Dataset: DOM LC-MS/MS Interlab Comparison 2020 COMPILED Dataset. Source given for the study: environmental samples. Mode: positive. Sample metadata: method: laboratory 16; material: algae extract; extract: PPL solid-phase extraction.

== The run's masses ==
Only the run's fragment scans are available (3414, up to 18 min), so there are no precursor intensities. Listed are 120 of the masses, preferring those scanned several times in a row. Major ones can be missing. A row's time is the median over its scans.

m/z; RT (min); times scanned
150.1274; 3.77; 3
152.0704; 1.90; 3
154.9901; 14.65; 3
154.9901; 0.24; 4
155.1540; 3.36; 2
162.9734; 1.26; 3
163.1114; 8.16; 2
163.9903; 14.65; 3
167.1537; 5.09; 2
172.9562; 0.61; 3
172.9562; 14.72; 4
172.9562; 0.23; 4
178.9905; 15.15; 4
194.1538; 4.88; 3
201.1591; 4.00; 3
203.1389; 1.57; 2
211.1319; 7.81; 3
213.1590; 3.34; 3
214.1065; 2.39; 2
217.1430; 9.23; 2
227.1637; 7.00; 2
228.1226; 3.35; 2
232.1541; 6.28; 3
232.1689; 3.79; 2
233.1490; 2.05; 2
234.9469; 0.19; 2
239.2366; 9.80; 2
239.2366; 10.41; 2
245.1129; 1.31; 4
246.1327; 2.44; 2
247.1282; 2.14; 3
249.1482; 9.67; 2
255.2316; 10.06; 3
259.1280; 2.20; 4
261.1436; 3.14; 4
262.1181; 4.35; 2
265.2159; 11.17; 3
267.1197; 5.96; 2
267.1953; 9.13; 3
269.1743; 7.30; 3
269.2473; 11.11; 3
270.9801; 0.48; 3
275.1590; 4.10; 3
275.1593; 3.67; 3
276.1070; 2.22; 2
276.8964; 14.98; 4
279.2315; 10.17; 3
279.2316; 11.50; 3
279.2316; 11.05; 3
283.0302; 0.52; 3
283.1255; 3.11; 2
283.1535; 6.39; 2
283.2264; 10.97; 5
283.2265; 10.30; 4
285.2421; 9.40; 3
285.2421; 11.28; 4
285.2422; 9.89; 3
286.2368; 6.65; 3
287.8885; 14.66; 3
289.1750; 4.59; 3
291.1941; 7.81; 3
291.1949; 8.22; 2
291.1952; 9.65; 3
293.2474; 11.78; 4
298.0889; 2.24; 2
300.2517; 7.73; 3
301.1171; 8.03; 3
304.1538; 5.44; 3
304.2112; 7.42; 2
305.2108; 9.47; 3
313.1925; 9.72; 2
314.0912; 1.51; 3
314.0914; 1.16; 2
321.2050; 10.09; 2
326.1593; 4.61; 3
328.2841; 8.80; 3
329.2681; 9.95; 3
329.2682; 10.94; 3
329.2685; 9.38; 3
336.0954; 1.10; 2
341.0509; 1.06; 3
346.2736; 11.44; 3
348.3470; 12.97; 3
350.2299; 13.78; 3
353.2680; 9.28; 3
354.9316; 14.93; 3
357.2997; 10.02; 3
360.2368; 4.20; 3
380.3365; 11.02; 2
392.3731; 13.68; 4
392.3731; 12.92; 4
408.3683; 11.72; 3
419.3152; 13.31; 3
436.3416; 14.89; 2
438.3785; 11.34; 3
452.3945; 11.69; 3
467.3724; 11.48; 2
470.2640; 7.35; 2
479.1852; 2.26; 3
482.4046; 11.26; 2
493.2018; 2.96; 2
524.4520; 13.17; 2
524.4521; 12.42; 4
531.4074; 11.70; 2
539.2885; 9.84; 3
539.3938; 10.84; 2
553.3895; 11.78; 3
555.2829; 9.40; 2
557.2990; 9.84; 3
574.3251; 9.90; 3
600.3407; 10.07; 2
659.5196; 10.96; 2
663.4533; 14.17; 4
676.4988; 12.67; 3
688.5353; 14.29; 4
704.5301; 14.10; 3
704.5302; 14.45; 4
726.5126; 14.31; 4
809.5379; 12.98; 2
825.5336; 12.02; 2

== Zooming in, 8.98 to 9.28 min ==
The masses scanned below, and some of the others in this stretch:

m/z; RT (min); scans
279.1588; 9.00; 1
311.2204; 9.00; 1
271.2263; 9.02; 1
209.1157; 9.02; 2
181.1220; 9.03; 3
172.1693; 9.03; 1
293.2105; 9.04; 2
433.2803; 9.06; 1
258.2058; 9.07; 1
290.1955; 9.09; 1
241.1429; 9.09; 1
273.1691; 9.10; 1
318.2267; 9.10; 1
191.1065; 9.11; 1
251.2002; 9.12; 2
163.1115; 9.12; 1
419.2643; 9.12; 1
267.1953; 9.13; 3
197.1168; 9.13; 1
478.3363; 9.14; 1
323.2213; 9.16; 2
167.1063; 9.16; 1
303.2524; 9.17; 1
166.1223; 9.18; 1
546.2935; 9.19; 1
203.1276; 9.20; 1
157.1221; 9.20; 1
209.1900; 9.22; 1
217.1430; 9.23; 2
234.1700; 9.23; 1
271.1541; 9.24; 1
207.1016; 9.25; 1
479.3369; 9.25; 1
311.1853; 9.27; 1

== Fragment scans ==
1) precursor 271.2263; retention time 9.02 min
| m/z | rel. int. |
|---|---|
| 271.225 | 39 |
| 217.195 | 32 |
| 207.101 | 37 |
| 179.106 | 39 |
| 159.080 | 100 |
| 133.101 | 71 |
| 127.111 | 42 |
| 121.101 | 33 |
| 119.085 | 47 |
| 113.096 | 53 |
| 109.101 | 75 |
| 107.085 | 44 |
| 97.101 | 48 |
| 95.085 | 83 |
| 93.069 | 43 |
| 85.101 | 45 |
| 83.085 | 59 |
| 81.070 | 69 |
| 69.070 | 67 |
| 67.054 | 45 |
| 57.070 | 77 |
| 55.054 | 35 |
The ion is C16H31O3+. Estimated probability 1.00.
Fragment ions:
  m/z 55.054 C4H7+
  m/z 57.070 C4H9+
  m/z 67.054 C5H7+
  m/z 69.070 C5H9+
  m/z 81.070 C6H9+
  m/z 83.085 C6H11+
  m/z 85.101 C6H13+
  m/z 93.069 C7H9+
  m/z 95.085 C7H11+
  m/z 97.101 C7H13+
  m/z 107.085 C8H11+
  m/z 109.101 C8H13+
  m/z 113.096 C7H13O+
  m/z 119.085 C9H11+
  m/z 121.101 C9H13+
  m/z 127.111 C8H15O+
  m/z 133.101 C10H13+
  m/z 217.195 C16H25+
  m/z 271.225 precursor

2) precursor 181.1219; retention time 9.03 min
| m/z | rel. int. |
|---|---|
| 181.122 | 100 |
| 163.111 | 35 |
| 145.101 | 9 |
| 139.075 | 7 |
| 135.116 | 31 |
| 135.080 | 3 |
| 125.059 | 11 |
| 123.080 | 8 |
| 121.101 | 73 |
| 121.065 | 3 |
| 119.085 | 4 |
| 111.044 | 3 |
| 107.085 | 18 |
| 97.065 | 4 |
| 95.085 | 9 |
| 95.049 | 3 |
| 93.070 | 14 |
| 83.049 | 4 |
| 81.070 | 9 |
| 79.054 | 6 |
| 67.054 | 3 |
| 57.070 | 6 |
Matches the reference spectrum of Dihydroactinidiolide. Formula C11H16O2, ion [M+H]+, structure CC1(C)CCCC2(C)OC(=O)C=C12.
Fragment ions:
  m/z 57.070 C4H9+
  m/z 67.054 C5H7+
  m/z 79.054 C6H7+
  m/z 81.070 C6H9+
  m/z 93.070 C7H9+
  m/z 95.085 C7H11+
  m/z 97.065 C6H9O+
  m/z 107.085 C8H11+
  m/z 111.044 C6H7O2+
  m/z 119.085 C9H11+
  m/z 121.065 C8H9O+
  m/z 121.101 C9H13+
  m/z 123.080 C8H11O+
  m/z 125.059 C7H9O2+
  m/z 135.116 C10H15+
  m/z 139.075 C8H11O2+
  m/z 145.101 C11H13+
  m/z 163.111 C11H15O+
  m/z 181.122 precursor

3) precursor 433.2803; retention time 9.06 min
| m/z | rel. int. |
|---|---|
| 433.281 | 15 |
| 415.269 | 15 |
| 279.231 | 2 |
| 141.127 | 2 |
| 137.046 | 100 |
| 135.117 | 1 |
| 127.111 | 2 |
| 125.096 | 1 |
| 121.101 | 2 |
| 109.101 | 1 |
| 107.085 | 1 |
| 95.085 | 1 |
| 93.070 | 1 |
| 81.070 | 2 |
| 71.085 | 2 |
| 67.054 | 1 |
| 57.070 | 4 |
Tentative composition C23H37N4O4+. Estimated probability 0.61.
Fragment ions:
  m/z 137.046 C5H5N4O+
  m/z 415.269 C23H35N4O3+
  m/z 433.281 precursor

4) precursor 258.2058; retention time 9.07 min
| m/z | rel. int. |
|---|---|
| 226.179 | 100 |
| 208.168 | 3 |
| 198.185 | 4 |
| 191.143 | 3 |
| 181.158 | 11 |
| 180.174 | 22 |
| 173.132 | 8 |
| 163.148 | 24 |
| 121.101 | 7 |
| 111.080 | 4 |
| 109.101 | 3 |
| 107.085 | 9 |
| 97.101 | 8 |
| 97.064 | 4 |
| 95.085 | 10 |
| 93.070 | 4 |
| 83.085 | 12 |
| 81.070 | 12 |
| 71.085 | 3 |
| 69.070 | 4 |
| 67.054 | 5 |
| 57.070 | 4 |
The ion is C14H28NO3+. Estimated probability 1.00.
Fragment ions:
  m/z 67.054 C5H7+
  m/z 69.070 C5H9+
  m/z 81.070 C6H9+
  m/z 83.085 C6H11+
  m/z 95.085 C7H11+
  m/z 97.101 C7H13+
  m/z 107.085 C8H11+
  m/z 121.101 C9H13+
  m/z 163.148 C12H19+
  m/z 173.132 C13H17+
  m/z 180.174 C12H22N+
  m/z 181.158 C12H21O+
  m/z 198.185 C12H24NO+
  m/z 226.179 C13H24NO2+

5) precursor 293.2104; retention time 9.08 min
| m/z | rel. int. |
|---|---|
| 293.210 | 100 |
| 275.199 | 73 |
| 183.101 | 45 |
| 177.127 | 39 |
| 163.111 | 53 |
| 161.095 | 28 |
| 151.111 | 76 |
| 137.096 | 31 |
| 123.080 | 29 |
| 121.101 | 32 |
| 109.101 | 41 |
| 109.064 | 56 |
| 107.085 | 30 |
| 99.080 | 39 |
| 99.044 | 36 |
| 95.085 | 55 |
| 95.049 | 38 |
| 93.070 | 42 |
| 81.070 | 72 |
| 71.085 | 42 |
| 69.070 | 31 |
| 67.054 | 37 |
The ion is C18H29O3+. Estimated probability 1.00.
Fragment ions:
  m/z 67.054 C5H7+
  m/z 69.070 C5H9+
  m/z 71.085 C5H11+
  m/z 81.070 C6H9+
  m/z 93.070 C7H9+
  m/z 95.049 C6H7O+
  m/z 95.085 C7H11+
  m/z 99.044 C5H7O2+
  m/z 99.080 C6H11O+
  m/z 107.085 C8H11+
  m/z 109.064 C7H9O+
  m/z 109.101 C8H13+
  m/z 121.101 C9H13+
  m/z 123.080 C8H11O+
  m/z 137.096 C9H13O+
  m/z 151.111 C10H15O+
  m/z 161.095 C11H13O+
  m/z 163.111 C11H15O+
  m/z 177.127 C12H17O+
  m/z 183.101 C10H15O3+
  m/z 275.199 C18H27O2+
  m/z 293.210 precursor

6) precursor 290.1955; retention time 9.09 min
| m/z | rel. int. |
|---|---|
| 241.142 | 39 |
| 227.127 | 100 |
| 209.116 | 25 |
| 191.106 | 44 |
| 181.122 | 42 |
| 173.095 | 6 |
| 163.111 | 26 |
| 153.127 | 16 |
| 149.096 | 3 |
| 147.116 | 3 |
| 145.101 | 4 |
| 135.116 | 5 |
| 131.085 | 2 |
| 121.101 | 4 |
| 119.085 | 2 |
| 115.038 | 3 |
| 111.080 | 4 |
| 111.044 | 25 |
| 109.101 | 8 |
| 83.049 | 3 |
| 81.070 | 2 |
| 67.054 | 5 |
Level 3: related to the [M+NH4]+ ion of 4-Oxododecanedioic acid, O=C(O)CCCCCCCC(=O)CCC(=O)O, with +C2H4 (+28.0313 Da). Likely C14H24O5, observed as [M+NH4]+. The formula is firmer than the structure.
Fragment ions:
  m/z 83.049 C5H7O+
  m/z 109.101 C8H13+
  m/z 111.044 C6H7O2+
  m/z 111.080 C7H11O+
  m/z 119.085 C9H11+
  m/z 121.101 C9H13+
  m/z 135.116 C10H15+
  m/z 145.101 C11H13+
  m/z 147.116 C11H15+
  m/z 149.096 C10H13O+
  m/z 153.127 C10H17O+
  m/z 163.111 C11H15O+
  m/z 173.095 C12H13O+
  m/z 181.122 C11H17O2+
  m/z 191.106 C12H15O2+
  m/z 209.116 C12H17O3+
  m/z 227.127 C12H19O4+

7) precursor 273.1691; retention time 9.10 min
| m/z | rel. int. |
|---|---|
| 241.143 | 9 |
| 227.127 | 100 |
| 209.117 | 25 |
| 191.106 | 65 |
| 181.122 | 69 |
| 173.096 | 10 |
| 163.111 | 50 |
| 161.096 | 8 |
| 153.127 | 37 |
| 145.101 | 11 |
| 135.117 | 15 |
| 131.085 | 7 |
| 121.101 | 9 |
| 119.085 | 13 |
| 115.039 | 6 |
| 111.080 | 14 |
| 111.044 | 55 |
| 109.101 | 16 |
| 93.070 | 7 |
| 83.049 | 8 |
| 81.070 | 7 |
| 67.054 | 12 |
Elutes with scan 6, and the two masses fit one molecule, C14H24O5, as [M+NH4]+ there and [M+H]+ here. The ion is then C14H25O5+.
Fragment ions:
  m/z 67.054 C5H7+
  m/z 81.070 C6H9+
  m/z 83.049 C5H7O+
  m/z 93.070 C7H9+
  m/z 109.101 C8H13+
  m/z 111.044 C6H7O2+
  m/z 111.080 C7H11O+
  m/z 115.039 C5H7O3+
  m/z 119.085 C9H11+
  m/z 121.101 C9H13+
  m/z 131.085 C10H11+
  m/z 135.117 C10H15+
  m/z 145.101 C11H13+
  m/z 153.127 C10H17O+
  m/z 161.096 C11H13O+
  m/z 163.111 C11H15O+
  m/z 173.096 C12H13O+
  m/z 181.122 C11H17O2+
  m/z 191.106 C12H15O2+
  m/z 209.117 C12H17O3+
  m/z 227.127 C12H19O4+
  m/z 241.143 C13H21O4+

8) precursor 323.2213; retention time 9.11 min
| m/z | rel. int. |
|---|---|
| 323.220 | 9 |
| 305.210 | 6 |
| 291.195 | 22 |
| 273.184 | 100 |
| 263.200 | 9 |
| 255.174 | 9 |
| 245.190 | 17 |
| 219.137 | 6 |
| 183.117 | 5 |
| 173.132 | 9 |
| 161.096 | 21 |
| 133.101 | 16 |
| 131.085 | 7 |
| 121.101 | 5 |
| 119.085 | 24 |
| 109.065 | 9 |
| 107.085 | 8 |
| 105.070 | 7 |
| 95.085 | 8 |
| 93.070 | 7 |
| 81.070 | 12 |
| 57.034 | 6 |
The ion is C19H31O4+. Estimated probability 1.00.
Fragment ions:
  m/z 57.034 C3H5O+
  m/z 81.070 C6H9+
  m/z 93.070 C7H9+
  m/z 95.085 C7H11+
  m/z 105.070 C8H9+
  m/z 107.085 C8H11+
  m/z 109.065 C7H9O+
  m/z 119.085 C9H11+
  m/z 121.101 C9H13+
  m/z 131.085 C10H11+
  m/z 133.101 C10H13+
  m/z 161.096 C11H13O+
  m/z 173.132 C13H17+
  m/z 219.137 C14H19O2+
  m/z 245.190 C17H25O+
  m/z 255.174 C18H23O+
  m/z 263.200 C17H27O2+
  m/z 273.184 C18H25O2+
  m/z 291.195 C18H27O3+
  m/z 305.210 C19H29O3+
  m/z 323.220 precursor

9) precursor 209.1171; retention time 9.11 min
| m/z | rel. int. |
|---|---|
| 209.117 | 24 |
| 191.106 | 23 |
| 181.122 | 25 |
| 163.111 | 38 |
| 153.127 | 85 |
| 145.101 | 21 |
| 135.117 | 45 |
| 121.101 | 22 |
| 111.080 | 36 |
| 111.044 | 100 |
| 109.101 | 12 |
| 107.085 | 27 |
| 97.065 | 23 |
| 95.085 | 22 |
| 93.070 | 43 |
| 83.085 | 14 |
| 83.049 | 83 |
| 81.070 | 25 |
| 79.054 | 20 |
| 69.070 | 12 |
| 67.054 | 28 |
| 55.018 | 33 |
The ion is C12H17O3+. Possibly formed in the source. Estimated probability 1.00.
Fragment ions:
  m/z 55.018 C3H3O+
  m/z 67.054 C5H7+
  m/z 69.070 C5H9+
  m/z 79.054 C6H7+
  m/z 81.070 C6H9+
  m/z 83.049 C5H7O+
  m/z 83.085 C6H11+
  m/z 93.070 C7H9+
  m/z 95.085 C7H11+
  m/z 97.065 C6H9O+
  m/z 107.085 C8H11+
  m/z 109.101 C8H13+
  m/z 111.044 C6H7O2+
  m/z 111.080 C7H11O+
  m/z 121.101 C9H13+
  m/z 135.117 C10H15+
  m/z 145.101 C11H13+
  m/z 153.127 C10H17O+
  m/z 163.111 C11H15O+
  m/z 181.122 C11H17O2+
  m/z 191.106 C12H15O2+
  m/z 209.117 precursor

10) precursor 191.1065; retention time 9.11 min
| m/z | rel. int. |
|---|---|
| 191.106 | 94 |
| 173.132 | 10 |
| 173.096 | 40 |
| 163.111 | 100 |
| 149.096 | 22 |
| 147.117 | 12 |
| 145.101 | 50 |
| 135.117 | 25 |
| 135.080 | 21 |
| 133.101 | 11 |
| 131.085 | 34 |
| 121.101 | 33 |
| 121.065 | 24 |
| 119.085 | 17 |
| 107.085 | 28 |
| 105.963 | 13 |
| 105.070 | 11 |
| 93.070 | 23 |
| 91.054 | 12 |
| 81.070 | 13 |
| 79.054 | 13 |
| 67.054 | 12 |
The ion is C12H15O2+. Possibly formed in the source. Estimated probability 1.00.
Fragment ions:
  m/z 67.054 C5H7+
  m/z 79.054 C6H7+
  m/z 81.070 C6H9+
  m/z 91.054 C7H7+
  m/z 93.070 C7H9+
  m/z 105.070 C8H9+
  m/z 107.085 C8H11+
  m/z 119.085 C9H11+
  m/z 121.065 C8H9O+
  m/z 121.101 C9H13+
  m/z 131.085 C10H11+
  m/z 133.101 C10H13+
  m/z 135.080 C9H11O+
  m/z 135.117 C10H15+
  m/z 145.101 C11H13+
  m/z 147.117 C11H15+
  m/z 149.096 C10H13O+
  m/z 163.111 C11H15O+
  m/z 173.096 C12H13O+
  m/z 191.106 precursor

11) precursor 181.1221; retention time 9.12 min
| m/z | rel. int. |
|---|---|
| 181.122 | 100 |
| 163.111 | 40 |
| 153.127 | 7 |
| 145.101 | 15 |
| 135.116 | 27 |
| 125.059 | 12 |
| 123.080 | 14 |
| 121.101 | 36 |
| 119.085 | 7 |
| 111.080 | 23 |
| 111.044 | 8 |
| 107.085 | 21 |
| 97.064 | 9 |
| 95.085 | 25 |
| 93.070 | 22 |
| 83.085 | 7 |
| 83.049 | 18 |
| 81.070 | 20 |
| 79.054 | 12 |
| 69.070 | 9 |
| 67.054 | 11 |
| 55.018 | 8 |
The ion is C11H17O2+. Estimated probability 1.00.
Fragment ions:
  m/z 55.018 C3H3O+
  m/z 67.054 C5H7+
  m/z 69.070 C5H9+
  m/z 79.054 C6H7+
  m/z 81.070 C6H9+
  m/z 83.049 C5H7O+
  m/z 83.085 C6H11+
  m/z 93.070 C7H9+
  m/z 95.085 C7H11+
  m/z 97.064 C6H9O+
  m/z 107.085 C8H11+
  m/z 111.044 C6H7O2+
  m/z 111.080 C7H11O+
  m/z 119.085 C9H11+
  m/z 121.101 C9H13+
  m/z 123.080 C8H11O+
  m/z 125.059 C7H9O2+
  m/z 135.116 C10H15+
  m/z 145.101 C11H13+
  m/z 153.127 C10H17O+
  m/z 163.111 C11H15O+
  m/z 181.122 precursor

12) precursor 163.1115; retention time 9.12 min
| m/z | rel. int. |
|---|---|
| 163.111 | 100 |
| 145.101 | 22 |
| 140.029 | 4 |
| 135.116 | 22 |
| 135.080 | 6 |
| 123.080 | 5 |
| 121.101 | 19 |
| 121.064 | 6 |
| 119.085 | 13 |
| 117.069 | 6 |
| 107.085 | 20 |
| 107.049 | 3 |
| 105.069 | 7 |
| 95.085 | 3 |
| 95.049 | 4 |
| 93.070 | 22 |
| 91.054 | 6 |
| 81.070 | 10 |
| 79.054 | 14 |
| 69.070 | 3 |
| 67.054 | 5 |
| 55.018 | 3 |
Level 3: related to the [M+H-H2O]+ ion of 3-(2-methylpropyl)-3a,4,5,6-tetrahydro-2-benzofuran-1(3h)-one, CC(C)CC1OC(=O)C2=CCCCC21, with -CH2 (-14.0157 Da). That gives C11H15O+. The link is tentative.
Fragment ions:
  m/z 55.018 C3H3O+
  m/z 67.054 C5H7+
  m/z 69.070 C5H9+
  m/z 79.054 C6H7+
  m/z 81.070 C6H9+
  m/z 91.054 C7H7+
  m/z 93.070 C7H9+
  m/z 95.049 C6H7O+
  m/z 95.085 C7H11+
  m/z 105.069 C8H9+
  m/z 107.049 C7H7O+
  m/z 107.085 C8H11+
  m/z 117.069 C9H9+
  m/z 119.085 C9H11+
  m/z 121.064 C8H9O+
  m/z 121.101 C9H13+
  m/z 123.080 C8H11O+
  m/z 135.080 C9H11O+
  m/z 135.116 C10H15+
  m/z 145.101 C11H13+
  m/z 163.111 precursor

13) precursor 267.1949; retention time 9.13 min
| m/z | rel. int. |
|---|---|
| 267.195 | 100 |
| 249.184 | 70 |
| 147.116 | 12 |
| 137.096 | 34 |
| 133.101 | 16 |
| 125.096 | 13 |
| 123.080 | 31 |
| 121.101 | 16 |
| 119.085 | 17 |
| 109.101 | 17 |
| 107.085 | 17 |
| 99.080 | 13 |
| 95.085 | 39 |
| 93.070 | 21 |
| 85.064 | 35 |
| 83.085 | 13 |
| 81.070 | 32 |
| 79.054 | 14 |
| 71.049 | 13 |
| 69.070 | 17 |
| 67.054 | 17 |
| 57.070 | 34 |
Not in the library, but it fragments like FA 18:3;O offset by -28.0313 = -C2H4. So [M+H]+ of C16H26O3. Most simply C2H4 fewer (chain two carbons shorter), position undetermined. Treat the relationship as a lead only.
Fragment ions:
  m/z 57.070 C4H9+
  m/z 67.054 C5H7+
  m/z 69.070 C5H9+
  m/z 71.049 C4H7O+
  m/z 79.054 C6H7+
  m/z 81.070 C6H9+
  m/z 83.085 C6H11+
  m/z 85.064 C5H9O+
  m/z 93.070 C7H9+
  m/z 95.085 C7H11+
  m/z 99.080 C6H11O+
  m/z 107.085 C8H11+
  m/z 109.101 C8H13+
  m/z 119.085 C9H11+
  m/z 121.101 C9H13+
  m/z 123.080 C8H11O+
  m/z 125.096 C8H13O+
  m/z 133.101 C10H13+
  m/z 137.096 C9H13O+
  m/z 147.116 C11H15+
  m/z 249.184 C16H25O2+
  m/z 267.195 precursor

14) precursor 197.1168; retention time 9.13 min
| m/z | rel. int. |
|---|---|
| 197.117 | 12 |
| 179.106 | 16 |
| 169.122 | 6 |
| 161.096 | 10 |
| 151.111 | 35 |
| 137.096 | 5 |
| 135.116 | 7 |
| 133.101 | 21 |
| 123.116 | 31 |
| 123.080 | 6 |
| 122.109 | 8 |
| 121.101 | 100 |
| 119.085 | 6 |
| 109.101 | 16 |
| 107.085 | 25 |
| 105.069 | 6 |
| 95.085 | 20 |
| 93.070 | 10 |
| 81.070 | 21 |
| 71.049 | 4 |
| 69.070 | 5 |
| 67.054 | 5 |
The ion is C11H17O3+. Estimated probability 1.00.
Fragment ions:
  m/z 67.054 C5H7+
  m/z 69.070 C5H9+
  m/z 71.049 C4H7O+
  m/z 81.070 C6H9+
  m/z 93.070 C7H9+
  m/z 95.085 C7H11+
  m/z 105.069 C8H9+
  m/z 107.085 C8H11+
  m/z 109.101 C8H13+
  m/z 119.085 C9H11+
  m/z 121.101 C9H13+
  m/z 123.080 C8H11O+
  m/z 123.116 C9H15+
  m/z 133.101 C10H13+
  m/z 135.116 C10H15+
  m/z 137.096 C9H13O+
  m/z 151.111 C10H15O+
  m/z 161.096 C11H13O+
  m/z 169.122 C10H17O2+
  m/z 179.106 C11H15O2+
  m/z 197.117 precursor

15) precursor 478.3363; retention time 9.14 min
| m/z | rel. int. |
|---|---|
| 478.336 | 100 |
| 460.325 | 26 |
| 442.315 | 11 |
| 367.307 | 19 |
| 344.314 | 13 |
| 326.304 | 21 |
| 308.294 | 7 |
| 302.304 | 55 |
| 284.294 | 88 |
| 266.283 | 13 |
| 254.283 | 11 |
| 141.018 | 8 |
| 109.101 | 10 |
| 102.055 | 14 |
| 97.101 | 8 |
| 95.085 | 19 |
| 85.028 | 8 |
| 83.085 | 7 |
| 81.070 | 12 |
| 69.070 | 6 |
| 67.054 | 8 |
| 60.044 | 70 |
The ion is C24H48NO8+. Estimated probability 0.96.
Fragment ions:
  m/z 60.044 C2H6NO+
  m/z 67.054 C5H7+
  m/z 69.070 C5H9+
  m/z 81.070 C6H9+
  m/z 83.085 C6H11+
  m/z 85.028 C4H5O2+
  m/z 95.085 C7H11+
  m/z 97.101 C7H13+
  m/z 102.055 C4H8NO2+
  m/z 109.101 C8H13+
  m/z 141.018 C6H5O4+
  m/z 254.283 C17H36N+
  m/z 266.283 C18H36N+
  m/z 284.294 C18H38NO+
  m/z 302.304 C18H40NO2+
  m/z 308.294 C20H38NO+
  m/z 326.304 C20H40NO2+
  m/z 344.314 C20H42NO3+
  m/z 442.315 C24H44NO6+
  m/z 460.325 C24H46NO7+
  m/z 478.336 precursor

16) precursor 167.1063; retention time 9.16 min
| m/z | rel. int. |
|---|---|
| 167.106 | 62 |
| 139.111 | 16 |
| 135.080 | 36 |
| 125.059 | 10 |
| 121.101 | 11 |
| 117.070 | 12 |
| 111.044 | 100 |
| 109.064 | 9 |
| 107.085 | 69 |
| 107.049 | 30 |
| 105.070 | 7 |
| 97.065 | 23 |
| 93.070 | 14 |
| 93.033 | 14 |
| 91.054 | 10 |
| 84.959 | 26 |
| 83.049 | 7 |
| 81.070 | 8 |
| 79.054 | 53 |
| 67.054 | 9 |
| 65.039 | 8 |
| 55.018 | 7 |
The ion is C10H15O2+. Estimated probability 1.00.
Fragment ions:
  m/z 55.018 C3H3O+
  m/z 65.039 C5H5+
  m/z 67.054 C5H7+
  m/z 79.054 C6H7+
  m/z 81.070 C6H9+
  m/z 83.049 C5H7O+
  m/z 91.054 C7H7+
  m/z 93.033 C6H5O+
  m/z 93.070 C7H9+
  m/z 97.065 C6H9O+
  m/z 105.070 C8H9+
  m/z 107.049 C7H7O+
  m/z 107.085 C8H11+
  m/z 109.064 C7H9O+
  m/z 111.044 C6H7O2+
  m/z 117.070 C9H9+
  m/z 121.101 C9H13+
  m/z 125.059 C7H9O2+
  m/z 135.080 C9H11O+
  m/z 139.111 C9H15O+
  m/z 167.106 precursor

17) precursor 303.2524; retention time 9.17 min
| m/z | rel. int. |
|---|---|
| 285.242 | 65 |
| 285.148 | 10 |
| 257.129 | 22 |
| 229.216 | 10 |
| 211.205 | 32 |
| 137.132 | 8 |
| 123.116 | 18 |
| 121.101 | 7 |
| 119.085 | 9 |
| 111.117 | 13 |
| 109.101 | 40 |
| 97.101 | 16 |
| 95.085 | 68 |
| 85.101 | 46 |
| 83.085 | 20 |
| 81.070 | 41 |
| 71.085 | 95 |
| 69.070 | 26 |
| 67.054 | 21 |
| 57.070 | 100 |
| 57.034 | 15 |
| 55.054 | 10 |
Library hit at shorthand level: MG 14:0 | C17H34O4 | [M+H]+. The spectrum gives chain length, not branching or attachment site.
Fragment ions:
  m/z 55.054 C4H7+
  m/z 57.034 C3H5O+
  m/z 57.070 C4H9+
  m/z 67.054 C5H7+
  m/z 69.070 C5H9+
  m/z 71.085 C5H11+
  m/z 81.070 C6H9+
  m/z 83.085 C6H11+
  m/z 85.101 C6H13+
  m/z 95.085 C7H11+
  m/z 97.101 C7H13+
  m/z 109.101 C8H13+
  m/z 111.117 C8H15+
  m/z 123.116 C9H15+
  m/z 137.132 C10H17+
  m/z 211.205 C14H27O+
  m/z 229.216 C14H29O2+
  m/z 285.242 C17H33O3+

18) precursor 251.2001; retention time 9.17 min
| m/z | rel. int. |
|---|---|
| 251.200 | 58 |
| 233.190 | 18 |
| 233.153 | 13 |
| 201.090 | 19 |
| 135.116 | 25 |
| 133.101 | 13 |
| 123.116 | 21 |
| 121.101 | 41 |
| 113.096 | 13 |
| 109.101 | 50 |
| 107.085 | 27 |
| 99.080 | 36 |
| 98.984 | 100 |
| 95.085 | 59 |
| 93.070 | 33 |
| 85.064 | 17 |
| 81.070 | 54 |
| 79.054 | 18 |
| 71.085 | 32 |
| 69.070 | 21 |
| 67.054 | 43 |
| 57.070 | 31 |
The ion is C16H27O2+. Estimated probability 1.00. Class: Fatty Acyls.
Fragment ions:
  m/z 57.070 C4H9+
  m/z 67.054 C5H7+
  m/z 69.070 C5H9+
  m/z 71.085 C5H11+
  m/z 79.054 C6H7+
  m/z 81.070 C6H9+
  m/z 85.064 C5H9O+
  m/z 93.070 C7H9+
  m/z 95.085 C7H11+
  m/z 99.080 C6H11O+
  m/z 107.085 C8H11+
  m/z 109.101 C8H13+
  m/z 113.096 C7H13O+
  m/z 121.101 C9H13+
  m/z 123.116 C9H15+
  m/z 133.101 C10H13+
  m/z 135.116 C10H15+
  m/z 233.190 C16H25O+
  m/z 251.200 precursor

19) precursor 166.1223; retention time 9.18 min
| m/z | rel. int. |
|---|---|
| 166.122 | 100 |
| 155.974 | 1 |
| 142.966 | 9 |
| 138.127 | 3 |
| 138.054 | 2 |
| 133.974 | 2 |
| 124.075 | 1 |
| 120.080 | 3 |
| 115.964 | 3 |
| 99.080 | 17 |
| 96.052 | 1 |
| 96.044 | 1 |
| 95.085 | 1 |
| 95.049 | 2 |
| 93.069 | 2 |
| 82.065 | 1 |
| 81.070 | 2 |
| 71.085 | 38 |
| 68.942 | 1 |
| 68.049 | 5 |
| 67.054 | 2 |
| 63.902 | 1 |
The ion is C10H16NO+. Estimated probability 1.00.
Fragment ions:
  m/z 67.054 C5H7+
  m/z 68.049 C4H6N+
  m/z 71.085 C5H11+
  m/z 81.070 C6H9+
  m/z 95.049 C6H7O+
  m/z 99.080 C6H11O+
  m/z 120.080 C8H10N+
  m/z 138.127 C9H16N+
  m/z 166.122 precursor

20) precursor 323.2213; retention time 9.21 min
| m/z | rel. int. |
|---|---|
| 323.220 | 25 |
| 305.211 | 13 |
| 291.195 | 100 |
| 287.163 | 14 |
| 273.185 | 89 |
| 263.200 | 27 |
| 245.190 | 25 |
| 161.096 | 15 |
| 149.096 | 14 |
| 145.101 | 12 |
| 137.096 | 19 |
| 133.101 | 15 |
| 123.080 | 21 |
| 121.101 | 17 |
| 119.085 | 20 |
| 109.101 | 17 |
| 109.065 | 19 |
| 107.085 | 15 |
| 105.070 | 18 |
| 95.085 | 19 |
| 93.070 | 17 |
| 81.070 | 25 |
Likely formula C19H30O4 ([M+H]+, ion C19H31O4+). Estimated probability 0.73.
Fragment ions:
  m/z 81.070 C6H9+
  m/z 93.070 C7H9+
  m/z 95.085 C7H11+
  m/z 105.070 C8H9+
  m/z 107.085 C8H11+
  m/z 109.065 C7H9O+
  m/z 109.101 C8H13+
  m/z 119.085 C9H11+
  m/z 121.101 C9H13+
  m/z 123.080 C8H11O+
  m/z 133.101 C10H13+
  m/z 137.096 C9H13O+
  m/z 145.101 C11H13+
  m/z 149.096 C10H13O+
  m/z 161.096 C11H13O+
  m/z 245.190 C17H25O+
  m/z 263.200 C17H27O2+
  m/z 273.185 C18H25O2+
  m/z 291.195 C18H27O3+
  m/z 305.211 C19H29O3+
  m/z 323.220 precursor

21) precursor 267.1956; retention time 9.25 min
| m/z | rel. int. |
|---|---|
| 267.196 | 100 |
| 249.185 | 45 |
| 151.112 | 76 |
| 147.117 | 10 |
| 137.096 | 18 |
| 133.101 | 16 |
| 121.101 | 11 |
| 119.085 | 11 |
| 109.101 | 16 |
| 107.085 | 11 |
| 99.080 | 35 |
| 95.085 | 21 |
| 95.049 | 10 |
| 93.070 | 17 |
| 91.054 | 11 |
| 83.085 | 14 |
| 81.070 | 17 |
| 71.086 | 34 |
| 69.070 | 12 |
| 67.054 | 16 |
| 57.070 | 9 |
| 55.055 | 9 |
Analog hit: FA 18:3;O | [M+H]+ | delta -28.0313 | -C2H4. Formula C16H26O3, [M+H]+. Most simply C2H4 fewer (chain two carbons shorter), position undetermined. Treat the relationship as a lead only.
Fragment ions:
  m/z 55.055 C4H7+
  m/z 57.070 C4H9+
  m/z 67.054 C5H7+
  m/z 69.070 C5H9+
  m/z 71.086 C5H11+
  m/z 81.070 C6H9+
  m/z 83.085 C6H11+
  m/z 91.054 C7H7+
  m/z 93.070 C7H9+
  m/z 95.049 C6H7O+
  m/z 95.085 C7H11+
  m/z 99.080 C6H11O+
  m/z 107.085 C8H11+
  m/z 109.101 C8H13+
  m/z 119.085 C9H11+
  m/z 121.101 C9H13+
  m/z 133.101 C10H13+
  m/z 137.096 C9H13O+
  m/z 147.117 C11H15+
  m/z 151.112 C10H15O+
  m/z 249.185 C16H25O2+
  m/z 267.196 precursor

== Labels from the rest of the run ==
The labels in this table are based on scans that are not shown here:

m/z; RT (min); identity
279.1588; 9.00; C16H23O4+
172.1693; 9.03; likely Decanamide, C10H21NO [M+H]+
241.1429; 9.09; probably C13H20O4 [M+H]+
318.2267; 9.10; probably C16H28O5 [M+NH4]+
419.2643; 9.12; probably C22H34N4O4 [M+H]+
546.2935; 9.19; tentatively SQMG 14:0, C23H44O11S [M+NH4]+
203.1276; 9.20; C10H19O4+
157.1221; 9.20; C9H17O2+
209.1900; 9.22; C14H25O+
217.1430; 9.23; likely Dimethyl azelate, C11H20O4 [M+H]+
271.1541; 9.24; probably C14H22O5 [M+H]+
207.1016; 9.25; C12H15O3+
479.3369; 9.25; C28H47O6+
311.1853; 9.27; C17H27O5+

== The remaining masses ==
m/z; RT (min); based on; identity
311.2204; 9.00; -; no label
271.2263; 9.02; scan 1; C16H31O3+
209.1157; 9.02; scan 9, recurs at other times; C12H17O3+ (perhaps background, or a peak's tail)
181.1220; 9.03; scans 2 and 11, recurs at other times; putatively Dihydroactinidiolide, C11H16O2 [M+H]+ (perhaps background, or a peak's tail)
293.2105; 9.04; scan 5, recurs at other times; C18H29O3+ (perhaps background, or a peak's tail)
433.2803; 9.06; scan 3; tentatively C23H37N4O4+
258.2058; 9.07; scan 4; C14H28NO3+
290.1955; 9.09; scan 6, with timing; probably [M+NH4]+ of the molecule that gives 273.1691 (C14H24O5)
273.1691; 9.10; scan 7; probably C14H24O5 [M+H]+
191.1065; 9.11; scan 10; C12H15O2+
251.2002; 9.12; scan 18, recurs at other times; C16H27O2+ (perhaps background, or a peak's tail)
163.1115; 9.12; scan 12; C11H15O+
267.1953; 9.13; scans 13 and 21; probably C16H26O3 [M+H]+
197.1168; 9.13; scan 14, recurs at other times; C11H17O3+ (perhaps background, or a peak's tail)
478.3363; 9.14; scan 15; C24H48NO8+
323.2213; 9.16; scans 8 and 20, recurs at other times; probably C19H30O4 [M+H]+ (perhaps background, or a peak's tail)
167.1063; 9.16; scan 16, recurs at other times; C10H15O2+ (perhaps background, or a peak's tail)
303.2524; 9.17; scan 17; putatively MG 14:0, C17H34O4 [M+H]+
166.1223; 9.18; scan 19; C10H16NO+
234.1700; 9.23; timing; probably [M+NH4]+ of the molecule that gives 217.1430 (likely Dimethyl azelate)

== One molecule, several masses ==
- At 9.10 min, 2 masses probably come from one molecule, C14H24O5: 273.1691 [M+H]+ and 290.1955 [M+NH4]+.
- At 9.23 min, 2 masses probably come from one molecule, likely Dimethyl azelate (C11H20O4): 217.1430 [M+H]+ and 234.1700 [M+NH4]+.